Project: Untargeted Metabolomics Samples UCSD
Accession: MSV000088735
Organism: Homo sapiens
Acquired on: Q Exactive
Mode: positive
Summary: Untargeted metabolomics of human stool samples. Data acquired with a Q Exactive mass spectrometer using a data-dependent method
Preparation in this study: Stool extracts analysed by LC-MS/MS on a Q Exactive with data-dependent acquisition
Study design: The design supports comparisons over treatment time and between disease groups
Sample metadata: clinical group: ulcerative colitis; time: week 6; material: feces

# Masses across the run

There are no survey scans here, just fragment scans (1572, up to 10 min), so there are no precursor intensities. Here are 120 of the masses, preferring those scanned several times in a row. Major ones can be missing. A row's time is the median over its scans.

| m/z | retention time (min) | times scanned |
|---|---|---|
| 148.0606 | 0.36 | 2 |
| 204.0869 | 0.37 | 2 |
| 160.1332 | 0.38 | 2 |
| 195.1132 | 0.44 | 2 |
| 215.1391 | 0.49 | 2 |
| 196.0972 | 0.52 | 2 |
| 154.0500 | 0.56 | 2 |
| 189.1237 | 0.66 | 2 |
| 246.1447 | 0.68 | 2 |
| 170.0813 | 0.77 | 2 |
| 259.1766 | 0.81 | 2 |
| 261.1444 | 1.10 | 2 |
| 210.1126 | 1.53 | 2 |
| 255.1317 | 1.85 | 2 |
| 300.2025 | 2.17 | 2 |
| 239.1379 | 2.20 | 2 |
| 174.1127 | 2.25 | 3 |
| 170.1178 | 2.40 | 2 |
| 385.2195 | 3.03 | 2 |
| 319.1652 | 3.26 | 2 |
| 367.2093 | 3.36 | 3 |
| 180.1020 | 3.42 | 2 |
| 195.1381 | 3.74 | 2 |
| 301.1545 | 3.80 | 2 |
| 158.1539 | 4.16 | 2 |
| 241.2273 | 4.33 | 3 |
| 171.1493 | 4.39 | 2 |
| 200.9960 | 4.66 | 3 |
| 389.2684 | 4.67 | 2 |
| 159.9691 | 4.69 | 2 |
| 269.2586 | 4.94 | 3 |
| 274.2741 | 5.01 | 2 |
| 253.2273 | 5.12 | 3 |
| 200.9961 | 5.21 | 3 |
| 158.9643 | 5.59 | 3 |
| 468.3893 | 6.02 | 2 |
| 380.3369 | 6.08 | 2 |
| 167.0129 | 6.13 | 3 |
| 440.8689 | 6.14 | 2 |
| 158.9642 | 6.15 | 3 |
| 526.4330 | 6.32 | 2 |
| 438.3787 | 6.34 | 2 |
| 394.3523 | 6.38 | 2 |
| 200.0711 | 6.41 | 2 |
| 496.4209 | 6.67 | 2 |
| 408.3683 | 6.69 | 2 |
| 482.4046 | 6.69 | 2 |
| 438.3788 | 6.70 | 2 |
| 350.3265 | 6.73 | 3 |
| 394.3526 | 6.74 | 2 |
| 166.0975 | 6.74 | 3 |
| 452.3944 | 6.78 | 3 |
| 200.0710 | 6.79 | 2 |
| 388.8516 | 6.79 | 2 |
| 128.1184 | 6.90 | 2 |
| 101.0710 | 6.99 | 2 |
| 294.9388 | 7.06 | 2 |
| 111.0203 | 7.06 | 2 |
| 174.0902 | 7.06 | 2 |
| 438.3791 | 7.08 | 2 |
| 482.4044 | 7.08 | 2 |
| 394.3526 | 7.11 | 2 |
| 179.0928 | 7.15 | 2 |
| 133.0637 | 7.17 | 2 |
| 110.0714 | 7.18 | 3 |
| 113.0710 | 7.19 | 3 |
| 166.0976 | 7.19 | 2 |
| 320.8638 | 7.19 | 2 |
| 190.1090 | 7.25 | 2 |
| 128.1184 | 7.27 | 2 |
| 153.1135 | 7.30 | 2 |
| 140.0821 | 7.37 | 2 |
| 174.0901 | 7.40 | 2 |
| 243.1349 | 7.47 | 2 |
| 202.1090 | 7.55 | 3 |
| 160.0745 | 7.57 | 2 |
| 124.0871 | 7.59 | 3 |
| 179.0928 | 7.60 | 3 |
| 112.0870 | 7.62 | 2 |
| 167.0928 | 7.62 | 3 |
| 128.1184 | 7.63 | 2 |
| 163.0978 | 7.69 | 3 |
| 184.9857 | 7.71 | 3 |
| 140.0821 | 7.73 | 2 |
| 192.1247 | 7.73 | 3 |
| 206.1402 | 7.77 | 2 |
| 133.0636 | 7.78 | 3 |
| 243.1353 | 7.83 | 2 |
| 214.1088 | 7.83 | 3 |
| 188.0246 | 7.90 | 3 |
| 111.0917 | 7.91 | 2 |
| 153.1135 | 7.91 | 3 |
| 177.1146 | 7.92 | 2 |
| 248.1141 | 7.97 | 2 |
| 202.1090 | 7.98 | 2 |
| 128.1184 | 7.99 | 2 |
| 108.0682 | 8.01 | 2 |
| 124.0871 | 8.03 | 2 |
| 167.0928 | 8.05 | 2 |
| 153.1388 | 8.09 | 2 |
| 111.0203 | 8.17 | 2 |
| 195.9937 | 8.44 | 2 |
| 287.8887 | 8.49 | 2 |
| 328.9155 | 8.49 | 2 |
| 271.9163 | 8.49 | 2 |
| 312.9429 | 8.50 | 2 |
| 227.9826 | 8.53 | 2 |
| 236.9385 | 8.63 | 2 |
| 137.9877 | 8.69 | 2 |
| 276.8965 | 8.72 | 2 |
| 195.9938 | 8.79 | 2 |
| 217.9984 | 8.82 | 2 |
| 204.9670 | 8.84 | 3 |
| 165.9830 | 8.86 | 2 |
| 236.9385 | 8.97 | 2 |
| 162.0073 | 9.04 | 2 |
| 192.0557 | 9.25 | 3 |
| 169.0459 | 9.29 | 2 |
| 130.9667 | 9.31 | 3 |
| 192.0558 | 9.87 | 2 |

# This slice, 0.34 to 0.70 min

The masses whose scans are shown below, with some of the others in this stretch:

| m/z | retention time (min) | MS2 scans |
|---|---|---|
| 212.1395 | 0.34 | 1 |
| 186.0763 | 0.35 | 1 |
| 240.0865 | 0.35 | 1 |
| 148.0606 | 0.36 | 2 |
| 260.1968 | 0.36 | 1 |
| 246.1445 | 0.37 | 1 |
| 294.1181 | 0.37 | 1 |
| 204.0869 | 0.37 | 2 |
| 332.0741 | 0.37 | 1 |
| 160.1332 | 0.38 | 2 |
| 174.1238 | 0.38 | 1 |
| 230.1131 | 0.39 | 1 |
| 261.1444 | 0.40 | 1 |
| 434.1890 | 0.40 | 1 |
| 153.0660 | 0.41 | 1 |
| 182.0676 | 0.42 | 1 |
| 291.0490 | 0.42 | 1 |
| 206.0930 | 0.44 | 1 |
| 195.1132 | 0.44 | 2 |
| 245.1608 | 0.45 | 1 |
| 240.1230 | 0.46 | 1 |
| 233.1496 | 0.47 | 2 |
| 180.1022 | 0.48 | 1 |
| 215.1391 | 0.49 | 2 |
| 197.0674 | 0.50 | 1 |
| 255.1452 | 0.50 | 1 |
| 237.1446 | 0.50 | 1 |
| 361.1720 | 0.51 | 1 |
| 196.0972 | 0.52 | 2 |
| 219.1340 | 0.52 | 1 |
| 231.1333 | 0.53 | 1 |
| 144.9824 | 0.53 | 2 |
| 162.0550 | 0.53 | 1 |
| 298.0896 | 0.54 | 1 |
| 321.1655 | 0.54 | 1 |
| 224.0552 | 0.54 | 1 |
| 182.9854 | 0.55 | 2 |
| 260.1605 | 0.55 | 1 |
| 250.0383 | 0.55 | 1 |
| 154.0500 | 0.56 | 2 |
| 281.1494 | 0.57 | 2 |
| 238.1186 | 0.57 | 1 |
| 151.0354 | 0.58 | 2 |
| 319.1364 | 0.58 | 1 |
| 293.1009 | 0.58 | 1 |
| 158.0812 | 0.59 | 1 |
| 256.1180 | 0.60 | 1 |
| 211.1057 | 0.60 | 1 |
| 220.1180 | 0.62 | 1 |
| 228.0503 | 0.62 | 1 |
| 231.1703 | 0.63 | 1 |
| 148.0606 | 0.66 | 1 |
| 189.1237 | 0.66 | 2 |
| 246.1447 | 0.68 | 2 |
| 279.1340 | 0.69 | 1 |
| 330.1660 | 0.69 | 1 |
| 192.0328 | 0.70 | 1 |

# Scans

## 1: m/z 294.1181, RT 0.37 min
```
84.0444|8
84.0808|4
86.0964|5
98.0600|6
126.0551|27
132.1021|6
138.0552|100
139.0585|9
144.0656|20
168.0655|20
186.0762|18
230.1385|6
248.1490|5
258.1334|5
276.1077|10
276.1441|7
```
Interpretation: C11H19NO8, seen as [M+H]+. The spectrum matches N-Acetylmuramic Acid, CC(=O)NC1C(O)OC(CO)C(O)C1OC(C)C(=O)O (MSI level 2). Isomers are not excluded. Belongs to Organic oxygen compounds > Organooxygen compounds.
Assigned peaks:
  84.0444 C4H6NO+
  98.0600 C5H8NO+
  126.0551 C6H8NO2+
  138.0552 C7H8NO2+
  144.0656 C6H10NO3+
  168.0655 C8H10NO3+
  186.0762 C8H12NO4+
  276.1077 C11H18NO7+ (loss of H2O)

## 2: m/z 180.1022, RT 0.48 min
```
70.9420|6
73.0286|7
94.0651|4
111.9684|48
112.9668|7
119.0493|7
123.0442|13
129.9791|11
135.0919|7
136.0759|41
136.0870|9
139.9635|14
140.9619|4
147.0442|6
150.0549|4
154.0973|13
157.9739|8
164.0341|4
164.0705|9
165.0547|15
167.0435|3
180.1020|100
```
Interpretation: Composition C10H14NO2+; not identified further.

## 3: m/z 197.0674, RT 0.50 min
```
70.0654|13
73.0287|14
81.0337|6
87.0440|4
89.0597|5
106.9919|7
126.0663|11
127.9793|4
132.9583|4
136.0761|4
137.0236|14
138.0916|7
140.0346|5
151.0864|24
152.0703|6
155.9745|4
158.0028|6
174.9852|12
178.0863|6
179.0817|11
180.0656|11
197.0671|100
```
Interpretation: Low-mass fragments fit 152.0703 C8H10NO2+, 140.0346 C6H6NO3+, 136.0761 C8H10NO+, 126.0663 C5H8N3O+, 89.0597 C4H9O2+, 87.0440 C4H7O2+, 81.0337 C5H5O+, 73.0287 C3H5O2+, 70.0654 C4H8N+. Often a marker: 136.0761 (tyrosine immonium), 89.0597 (polyethylene glycol unit), 70.0654 (proline immonium); isomers are possible.

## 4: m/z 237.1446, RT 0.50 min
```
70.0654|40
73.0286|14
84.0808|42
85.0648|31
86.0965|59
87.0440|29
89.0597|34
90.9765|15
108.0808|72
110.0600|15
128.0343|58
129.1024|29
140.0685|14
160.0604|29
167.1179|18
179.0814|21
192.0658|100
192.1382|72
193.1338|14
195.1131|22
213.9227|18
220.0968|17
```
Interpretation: Tentative composition C9H21N2O5+. Another ion of the same compound would help confirm this.
Assigned peaks:
  70.0654 C4H8N+
  73.0286 C3H5O2+
  84.0808 C5H10N+
  85.0648 C5H9O+
  86.0965 C5H12N+
  87.0440 C4H7O2+
  89.0597 C4H9O2+
  108.0808 C7H10N+
  110.0600 C6H8NO+
  128.0343 C5H6NO3+
  129.1024 C6H13N2O+
  160.0604 C6H10NO4+

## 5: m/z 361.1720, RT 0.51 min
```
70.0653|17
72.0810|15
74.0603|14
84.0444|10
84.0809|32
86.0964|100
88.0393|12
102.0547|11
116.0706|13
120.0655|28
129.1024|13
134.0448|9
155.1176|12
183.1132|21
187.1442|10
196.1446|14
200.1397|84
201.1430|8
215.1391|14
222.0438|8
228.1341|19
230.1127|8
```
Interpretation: Likely formula C14H24N4O7 ([M+H]+, ion C14H25N4O7+).
Assigned peaks:
  70.0653 C4H8N+
  72.0810 C4H10N+
  74.0603 C3H8NO+
  84.0444 C4H6NO+
  84.0809 C5H10N+
  86.0964 C5H12N+
  88.0393 C3H6NO2+
  102.0547 C4H8NO2+
  116.0706 C5H10NO2+
  120.0655 C4H10NO3+
  129.1024 C6H13N2O+
  134.0448 C4H8NO4+
  155.1176 C8H15N2O+
  183.1132 C9H15N2O2+
  187.1442 C9H19N2O2+
  196.1446 C10H18N3O+
  200.1397 C9H18N3O2+
  215.1391 C10H19N2O3+
  228.1341 C10H18N3O3+

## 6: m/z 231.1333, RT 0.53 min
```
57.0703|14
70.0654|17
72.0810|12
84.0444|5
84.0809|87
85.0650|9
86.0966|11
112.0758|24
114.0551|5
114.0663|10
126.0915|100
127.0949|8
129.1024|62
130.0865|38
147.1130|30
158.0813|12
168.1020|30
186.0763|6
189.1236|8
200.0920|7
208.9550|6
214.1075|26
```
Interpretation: [M+H]+ of C10H18N2O4; best candidate, uncertain: N,N'-Diacetyl-lysine, CC(=O)NCCCCC(NC(C)=O)C(=O)O. Likely class: Carboxylic acids and derivatives.
Assigned peaks:
  57.0703 C4H9+
  70.0654 C4H8N+
  72.0810 C4H10N+
  84.0444 C4H6NO+
  84.0809 C5H10N+
  85.0650 C5H9O+
  86.0966 C5H12N+
  112.0758 C6H10NO+
  114.0551 C5H8NO2+
  126.0915 C7H12NO+
  129.1024 C6H13N2O+
  130.0865 C6H12NO2+
  147.1130 C6H15N2O2+ (loss of C4H4O2)
  158.0813 C7H12NO3+ (loss of C3H7NO)
  168.1020 C9H14NO2+ (loss of CH5NO2)
  186.0763 C8H12NO4+ (loss of C2H7N)
  189.1236 C8H17N2O3+ (loss of C2H2O)
  200.0920 C9H14NO4+ (loss of CH5N)
  214.1075 C10H16NO4+ (loss of NH3)
Possible structures for C10H18N2O4 [M+H]+ (probability):
  0.69 N,N'-Diacetyl-lysine, CC(=O)NCCCCC(NC(C)=O)C(=O)O
  0.31 none of these

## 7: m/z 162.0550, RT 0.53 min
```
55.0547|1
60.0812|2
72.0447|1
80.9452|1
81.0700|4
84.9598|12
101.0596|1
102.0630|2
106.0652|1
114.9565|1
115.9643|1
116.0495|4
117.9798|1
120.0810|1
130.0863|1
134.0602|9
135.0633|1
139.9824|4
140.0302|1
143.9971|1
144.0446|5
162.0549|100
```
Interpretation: Likely formula C9H7NO2 ([M+H]+, ion C9H8NO2+).

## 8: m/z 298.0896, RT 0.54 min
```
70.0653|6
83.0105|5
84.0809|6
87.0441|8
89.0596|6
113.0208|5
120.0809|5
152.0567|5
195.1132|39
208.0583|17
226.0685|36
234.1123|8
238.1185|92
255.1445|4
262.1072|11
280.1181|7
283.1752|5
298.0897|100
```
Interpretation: Tentative composition C11H17NNaO7+. Another ion of the same compound would help confirm this.

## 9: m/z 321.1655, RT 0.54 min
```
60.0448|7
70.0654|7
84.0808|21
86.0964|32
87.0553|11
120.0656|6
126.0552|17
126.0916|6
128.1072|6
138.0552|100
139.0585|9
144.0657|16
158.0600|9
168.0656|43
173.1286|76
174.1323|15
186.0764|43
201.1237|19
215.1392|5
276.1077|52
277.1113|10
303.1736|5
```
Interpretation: Tentative composition C13H25N2O7+. This scan alone may not settle the call.
Assigned peaks:
  60.0448 C2H6NO+
  70.0654 C4H8N+
  84.0808 C5H10N+
  86.0964 C5H12N+
  87.0553 C3H7N2O+
  120.0656 C4H10NO3+
  126.0552 C6H8NO2+
  126.0916 C7H12NO+
  128.1072 C7H14NO+
  138.0552 C7H8NO2+
  144.0657 C6H10NO3+
  158.0600 C10H8NO+
  168.0656 C8H10NO3+
  173.1286 C8H17N2O2+
  186.0764 C8H12NO4+
  201.1237 C9H17N2O3+
  215.1392 C10H19N2O3+
  276.1077 C11H18NO7+ (loss of C2H7N)
Possible structures for C13H24N2O7 [M+H]+ (probability):
  0.11 CC(=O)NC1C(OCCCCC(N)=O)OC(CO)C(O)C1O
  0.10 CCCC(OC1OC(CO)C(O)C(O)C1NC(C)=O)C(N)=O
  0.09 CNC(COC1OC(CO)C(O)C(O)C1NC(C)=O)C(C)=O
  0.04 CC(=O)NC1C(OC(C)C(N)C(C)=O)OC(CO)C(O)C1O
  0.66 none of these

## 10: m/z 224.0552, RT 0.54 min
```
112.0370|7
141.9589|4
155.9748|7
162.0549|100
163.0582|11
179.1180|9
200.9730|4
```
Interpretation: Likely formula C10H9NO5 ([M+H]+, ion C10H10NO5+). This scan alone may not settle the call.
Assigned peaks:
  162.0549 C9H8NO2+ (loss of CH2O3)

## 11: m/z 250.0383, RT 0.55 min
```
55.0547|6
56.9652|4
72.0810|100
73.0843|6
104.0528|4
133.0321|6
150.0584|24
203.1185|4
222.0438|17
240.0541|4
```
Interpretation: Precursor loses CO to 222.0438. Formula candidates: C8H12NO6S+ 0.79. The first would be C8H11NO6S as [M+H]+. Assuming C8H12NO6S+: peaks explained: 222.0438 C7H12NO5S+, 150.0584 C5H12NO2S+, 133.0321 C5H9O2S+, 104.0528 C4H10NS+, 72.0810 C4H10N+, 55.0547 C4H7+.

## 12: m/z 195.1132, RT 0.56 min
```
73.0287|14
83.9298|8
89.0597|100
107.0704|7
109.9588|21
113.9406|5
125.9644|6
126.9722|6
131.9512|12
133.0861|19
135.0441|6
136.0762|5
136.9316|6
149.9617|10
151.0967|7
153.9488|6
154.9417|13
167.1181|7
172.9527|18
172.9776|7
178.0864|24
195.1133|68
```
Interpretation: Tentative composition C10H15N2O2+.
Assigned peaks:
  73.0287 C3H5O2+
  135.0441 C8H7O2+ (loss of C2H8N2)
  136.0762 C8H10NO+ (loss of C2H5NO)
  167.1181 C9H15N2O+ (loss of CO)
  178.0864 C10H12NO2+ (loss of NH3)
  195.1133 C10H15N2O2+ (precursor)

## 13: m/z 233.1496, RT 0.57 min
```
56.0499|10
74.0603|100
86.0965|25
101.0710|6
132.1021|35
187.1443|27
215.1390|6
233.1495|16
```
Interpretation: Likely formula C10H20N2O4 ([M+H]+, ion C10H21N2O4+). Likely class: Carboxylic acids and derivatives.
Assigned peaks:
  56.0499 C3H6N+
  74.0603 C3H8NO+
  86.0965 C5H12N+
  101.0710 C4H9N2O+
  132.1021 C6H14NO2+
  187.1443 C9H19N2O2+ (loss of CH2O2)
  215.1390 C10H19N2O3+ (loss of H2O)
  233.1495 C10H21N2O4+ (precursor)

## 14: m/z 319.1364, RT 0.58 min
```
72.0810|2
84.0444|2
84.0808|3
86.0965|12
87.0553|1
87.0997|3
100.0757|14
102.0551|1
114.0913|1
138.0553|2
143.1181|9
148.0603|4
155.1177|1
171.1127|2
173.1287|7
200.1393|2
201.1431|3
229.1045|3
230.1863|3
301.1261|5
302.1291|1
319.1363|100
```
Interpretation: Precursor loses H2O to 301.1261. Formula candidates: C10H19N6O6+ 0.83. The first would be C10H18N6O6 as [M+H]+. Assuming C10H19N6O6+: assigned ions: 301.1261 C10H17N6O5+, 229.1045 C7H13N6O3+, 200.1393 C9H18N3O2+, 173.1287 C8H17N2O2+, 171.1127 C8H15N2O2+, 155.1177 C8H15N2O+, 148.0603 C5H10NO4+, 143.1181 C7H15N2O+, 138.0553 C7H8NO2+, 114.0913 C6H12NO+, 102.0551 C4H8NO2+, 100.0757 C5H10NO+, 87.0553 C3H7N2O+, 86.0965 C5H12N+, 84.0808 C5H10N+, 84.0444 C4H6NO+, 72.0810 C4H10N+.

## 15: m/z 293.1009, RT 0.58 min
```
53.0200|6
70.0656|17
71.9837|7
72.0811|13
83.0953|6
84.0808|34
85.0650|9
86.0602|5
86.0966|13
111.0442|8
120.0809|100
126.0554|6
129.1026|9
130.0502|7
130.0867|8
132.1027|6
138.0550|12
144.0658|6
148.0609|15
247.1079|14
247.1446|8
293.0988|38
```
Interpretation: Tentative composition C11H18KN4O3+. Another ion of the same compound would help confirm this.
Assigned peaks:
  70.0656 C4H8N+
  72.0811 C4H10N+
  84.0808 C5H10N+
  85.0650 C5H9O+
  86.0602 C4H8NO+
  86.0966 C5H12N+
  111.0442 C6H7O2+
  120.0809 C8H10N+
  126.0554 C6H8NO2+
  129.1026 C6H13N2O+
  130.0502 C5H8NO3+
  130.0867 C6H12NO2+
  132.1027 C6H14NO2+
  138.0550 C7H8NO2+
  144.0658 C6H10NO3+
  293.0988 C11H18KN4O3+ (precursor)

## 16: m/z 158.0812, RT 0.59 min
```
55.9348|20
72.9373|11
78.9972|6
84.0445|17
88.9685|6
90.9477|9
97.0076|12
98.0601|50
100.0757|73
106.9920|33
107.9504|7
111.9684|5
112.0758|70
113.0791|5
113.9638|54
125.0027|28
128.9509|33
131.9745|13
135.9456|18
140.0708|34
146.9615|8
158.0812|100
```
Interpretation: Likely formula C7H11NO3 ([M+H]+, ion C7H12NO3+).
Assigned peaks:
  84.0445 C4H6NO+ (loss of C3H6O2)
  98.0601 C5H8NO+ (loss of C2H4O2)
  100.0757 C5H10NO+ (loss of C2H2O2)
  112.0758 C6H10NO+ (loss of CH2O2)
  140.0708 C7H10NO2+ (loss of H2O)
  158.0812 C7H12NO3+ (precursor)
Possible structures for C7H11NO3 [M+H]+ (probability):
  0.14 N-acetylproline, CC(=O)N1CCCC1C(=O)O
  0.86 none of these

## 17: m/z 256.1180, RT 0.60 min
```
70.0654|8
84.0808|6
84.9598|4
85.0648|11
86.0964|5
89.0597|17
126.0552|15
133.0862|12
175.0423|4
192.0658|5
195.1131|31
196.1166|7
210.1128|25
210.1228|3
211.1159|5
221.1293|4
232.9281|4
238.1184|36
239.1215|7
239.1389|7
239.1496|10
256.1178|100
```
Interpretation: Tentative composition C12H18NO5+.

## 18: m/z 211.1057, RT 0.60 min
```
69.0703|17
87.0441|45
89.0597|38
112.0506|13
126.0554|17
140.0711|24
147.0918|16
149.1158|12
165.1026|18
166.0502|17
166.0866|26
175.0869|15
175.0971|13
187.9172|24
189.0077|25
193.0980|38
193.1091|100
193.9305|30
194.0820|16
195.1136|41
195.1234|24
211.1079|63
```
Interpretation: Composition C8H16N2NaO3+; not identified further. This scan alone may not settle the call.

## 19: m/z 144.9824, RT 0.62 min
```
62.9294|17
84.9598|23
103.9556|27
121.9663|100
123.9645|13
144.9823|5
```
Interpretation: Likely inorganic or metal-containing ion.

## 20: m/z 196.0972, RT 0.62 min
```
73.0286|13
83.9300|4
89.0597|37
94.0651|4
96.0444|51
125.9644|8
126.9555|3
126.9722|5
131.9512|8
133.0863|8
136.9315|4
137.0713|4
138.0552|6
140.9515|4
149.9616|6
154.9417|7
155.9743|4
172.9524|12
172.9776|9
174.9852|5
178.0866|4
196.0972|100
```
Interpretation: Likely formula C10H13NO3 ([M+H]+, ion C10H14NO3+).
Assigned peaks:
  73.0286 C3H5O2+
  89.0597 C4H9O2+
  94.0651 C6H8N+
  96.0444 C5H6NO+
  138.0552 C7H8NO2+ (loss of C3H6O)
  178.0866 C10H12NO2+ (loss of H2O)
  196.0972 C10H14NO3+ (precursor)

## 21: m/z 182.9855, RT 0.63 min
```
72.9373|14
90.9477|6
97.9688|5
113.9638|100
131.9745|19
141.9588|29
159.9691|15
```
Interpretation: Likely inorganic or metal-containing ion.

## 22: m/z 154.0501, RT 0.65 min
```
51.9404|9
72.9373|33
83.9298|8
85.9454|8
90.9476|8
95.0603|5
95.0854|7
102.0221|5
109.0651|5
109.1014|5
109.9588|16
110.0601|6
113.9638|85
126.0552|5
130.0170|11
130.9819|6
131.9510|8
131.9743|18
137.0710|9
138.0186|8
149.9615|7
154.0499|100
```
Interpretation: Tentative composition C7H8NO3+. This scan alone may not settle the call.

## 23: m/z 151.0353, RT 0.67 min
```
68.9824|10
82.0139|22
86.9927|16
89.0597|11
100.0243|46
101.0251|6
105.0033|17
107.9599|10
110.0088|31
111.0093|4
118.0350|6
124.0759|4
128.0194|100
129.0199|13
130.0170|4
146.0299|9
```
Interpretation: Reads as magnesium adduct ion (MgC5H7N2O2+).

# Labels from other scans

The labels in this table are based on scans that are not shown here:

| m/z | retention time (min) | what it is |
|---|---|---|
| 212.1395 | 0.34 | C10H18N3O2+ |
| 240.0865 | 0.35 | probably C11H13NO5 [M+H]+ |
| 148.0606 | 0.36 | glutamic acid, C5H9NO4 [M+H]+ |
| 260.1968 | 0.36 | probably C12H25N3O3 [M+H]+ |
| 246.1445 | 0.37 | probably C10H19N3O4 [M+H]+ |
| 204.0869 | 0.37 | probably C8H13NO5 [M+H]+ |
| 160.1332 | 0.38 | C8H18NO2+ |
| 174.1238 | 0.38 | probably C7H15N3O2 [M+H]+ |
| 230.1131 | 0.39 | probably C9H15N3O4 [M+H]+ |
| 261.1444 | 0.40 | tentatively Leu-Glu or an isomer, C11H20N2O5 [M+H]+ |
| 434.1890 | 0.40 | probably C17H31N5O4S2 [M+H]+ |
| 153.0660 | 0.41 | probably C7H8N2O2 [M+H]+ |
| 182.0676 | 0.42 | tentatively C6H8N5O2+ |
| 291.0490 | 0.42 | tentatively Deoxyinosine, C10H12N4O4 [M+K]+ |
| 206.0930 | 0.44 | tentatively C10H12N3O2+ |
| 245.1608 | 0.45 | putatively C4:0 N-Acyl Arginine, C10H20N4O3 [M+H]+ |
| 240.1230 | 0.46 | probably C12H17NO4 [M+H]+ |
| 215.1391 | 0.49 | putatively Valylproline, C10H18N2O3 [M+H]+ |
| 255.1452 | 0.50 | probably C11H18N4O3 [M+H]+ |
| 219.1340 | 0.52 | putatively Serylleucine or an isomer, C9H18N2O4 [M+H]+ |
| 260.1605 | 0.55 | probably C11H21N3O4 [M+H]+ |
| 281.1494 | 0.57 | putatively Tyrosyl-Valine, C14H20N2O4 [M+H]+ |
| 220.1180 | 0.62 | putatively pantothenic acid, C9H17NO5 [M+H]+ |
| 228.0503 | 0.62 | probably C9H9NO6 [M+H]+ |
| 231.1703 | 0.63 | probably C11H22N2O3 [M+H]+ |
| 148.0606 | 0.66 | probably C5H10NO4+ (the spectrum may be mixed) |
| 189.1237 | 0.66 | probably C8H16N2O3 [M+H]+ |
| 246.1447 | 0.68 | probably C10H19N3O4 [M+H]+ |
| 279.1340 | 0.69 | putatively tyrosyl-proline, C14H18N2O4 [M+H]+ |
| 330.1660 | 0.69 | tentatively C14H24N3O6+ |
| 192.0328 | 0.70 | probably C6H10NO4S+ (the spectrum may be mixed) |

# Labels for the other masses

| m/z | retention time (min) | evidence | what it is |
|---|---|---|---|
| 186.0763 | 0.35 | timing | probably [M+H-H2O]+ of the molecule that gives 204.0869 (C8H13NO5) |
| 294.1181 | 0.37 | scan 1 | putatively N-Acetylmuramic Acid, C11H19NO8 [M+H]+ |
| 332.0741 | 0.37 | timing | probably [M+K]+ of the molecule that gives 294.1181 (putatively N-Acetylmuramic Acid) |
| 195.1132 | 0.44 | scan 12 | tentatively C10H15N2O2+ |
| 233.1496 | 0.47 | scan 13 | probably C10H20N2O4 [M+H]+ |
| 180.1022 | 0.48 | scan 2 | probably C10H14NO2+ |
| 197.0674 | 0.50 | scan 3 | unknown |
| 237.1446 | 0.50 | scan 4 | tentatively C9H21N2O5+ |
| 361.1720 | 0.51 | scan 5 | probably C14H24N4O7 [M+H]+ |
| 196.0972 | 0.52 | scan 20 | probably C10H13NO3 [M+H]+ |
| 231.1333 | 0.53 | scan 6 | tentatively N,N'-Diacetyl-lysine, C10H18N2O4 [M+H]+ |
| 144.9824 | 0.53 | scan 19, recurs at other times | probably an inorganic or metal-containing ion (perhaps background, or a peak's tail) |
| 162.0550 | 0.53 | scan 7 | probably C9H7NO2 [M+H]+ |
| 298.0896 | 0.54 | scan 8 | tentatively C11H17NNaO7+ |
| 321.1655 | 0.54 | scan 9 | tentatively C13H25N2O7+ |
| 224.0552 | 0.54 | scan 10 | probably C10H9NO5 [M+H]+ |
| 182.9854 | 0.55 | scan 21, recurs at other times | probably an inorganic or metal-containing ion (perhaps background, or a peak's tail) |
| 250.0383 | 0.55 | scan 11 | unknown |
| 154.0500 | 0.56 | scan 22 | tentatively C7H8NO3+ |
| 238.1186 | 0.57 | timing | probably [M+H-NH3]+ of the molecule that gives 255.1452 (C11H18N4O3) |
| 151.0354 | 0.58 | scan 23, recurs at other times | probably a magnesium adduct ion (perhaps background, or a peak's tail) |
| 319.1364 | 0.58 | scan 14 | unknown |
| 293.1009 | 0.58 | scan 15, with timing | probably [M+K]+ of the molecule that gives 255.1452 (C11H18N4O3) |
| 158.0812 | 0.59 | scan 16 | probably C7H11NO3 [M+H]+ |
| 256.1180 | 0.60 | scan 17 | tentatively C12H18NO5+ |
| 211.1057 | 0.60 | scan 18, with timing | probably [M+Na]+ of the molecule that gives 189.1237 (C8H16N2O3) |

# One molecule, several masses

- At 0.37 min, 2 masses probably come from one molecule, putatively N-Acetylmuramic Acid (C11H19NO8): 294.1181 [M+H]+ and 332.0741 [M+K]+.
- At 0.37 min, 2 masses probably come from one molecule, C8H13NO5: 204.0869 [M+H]+ and 186.0763 [M+H-H2O]+.
- At 0.50 min, 3 masses probably come from one molecule, C11H18N4O3: 255.1452 [M+H]+, 293.1009 [M+K]+ and 238.1186 [M+H-NH3]+.
- At 0.66 min, 2 masses probably come from one molecule, C8H16N2O3: 189.1237 [M+H]+ and 211.1057 [M+Na]+.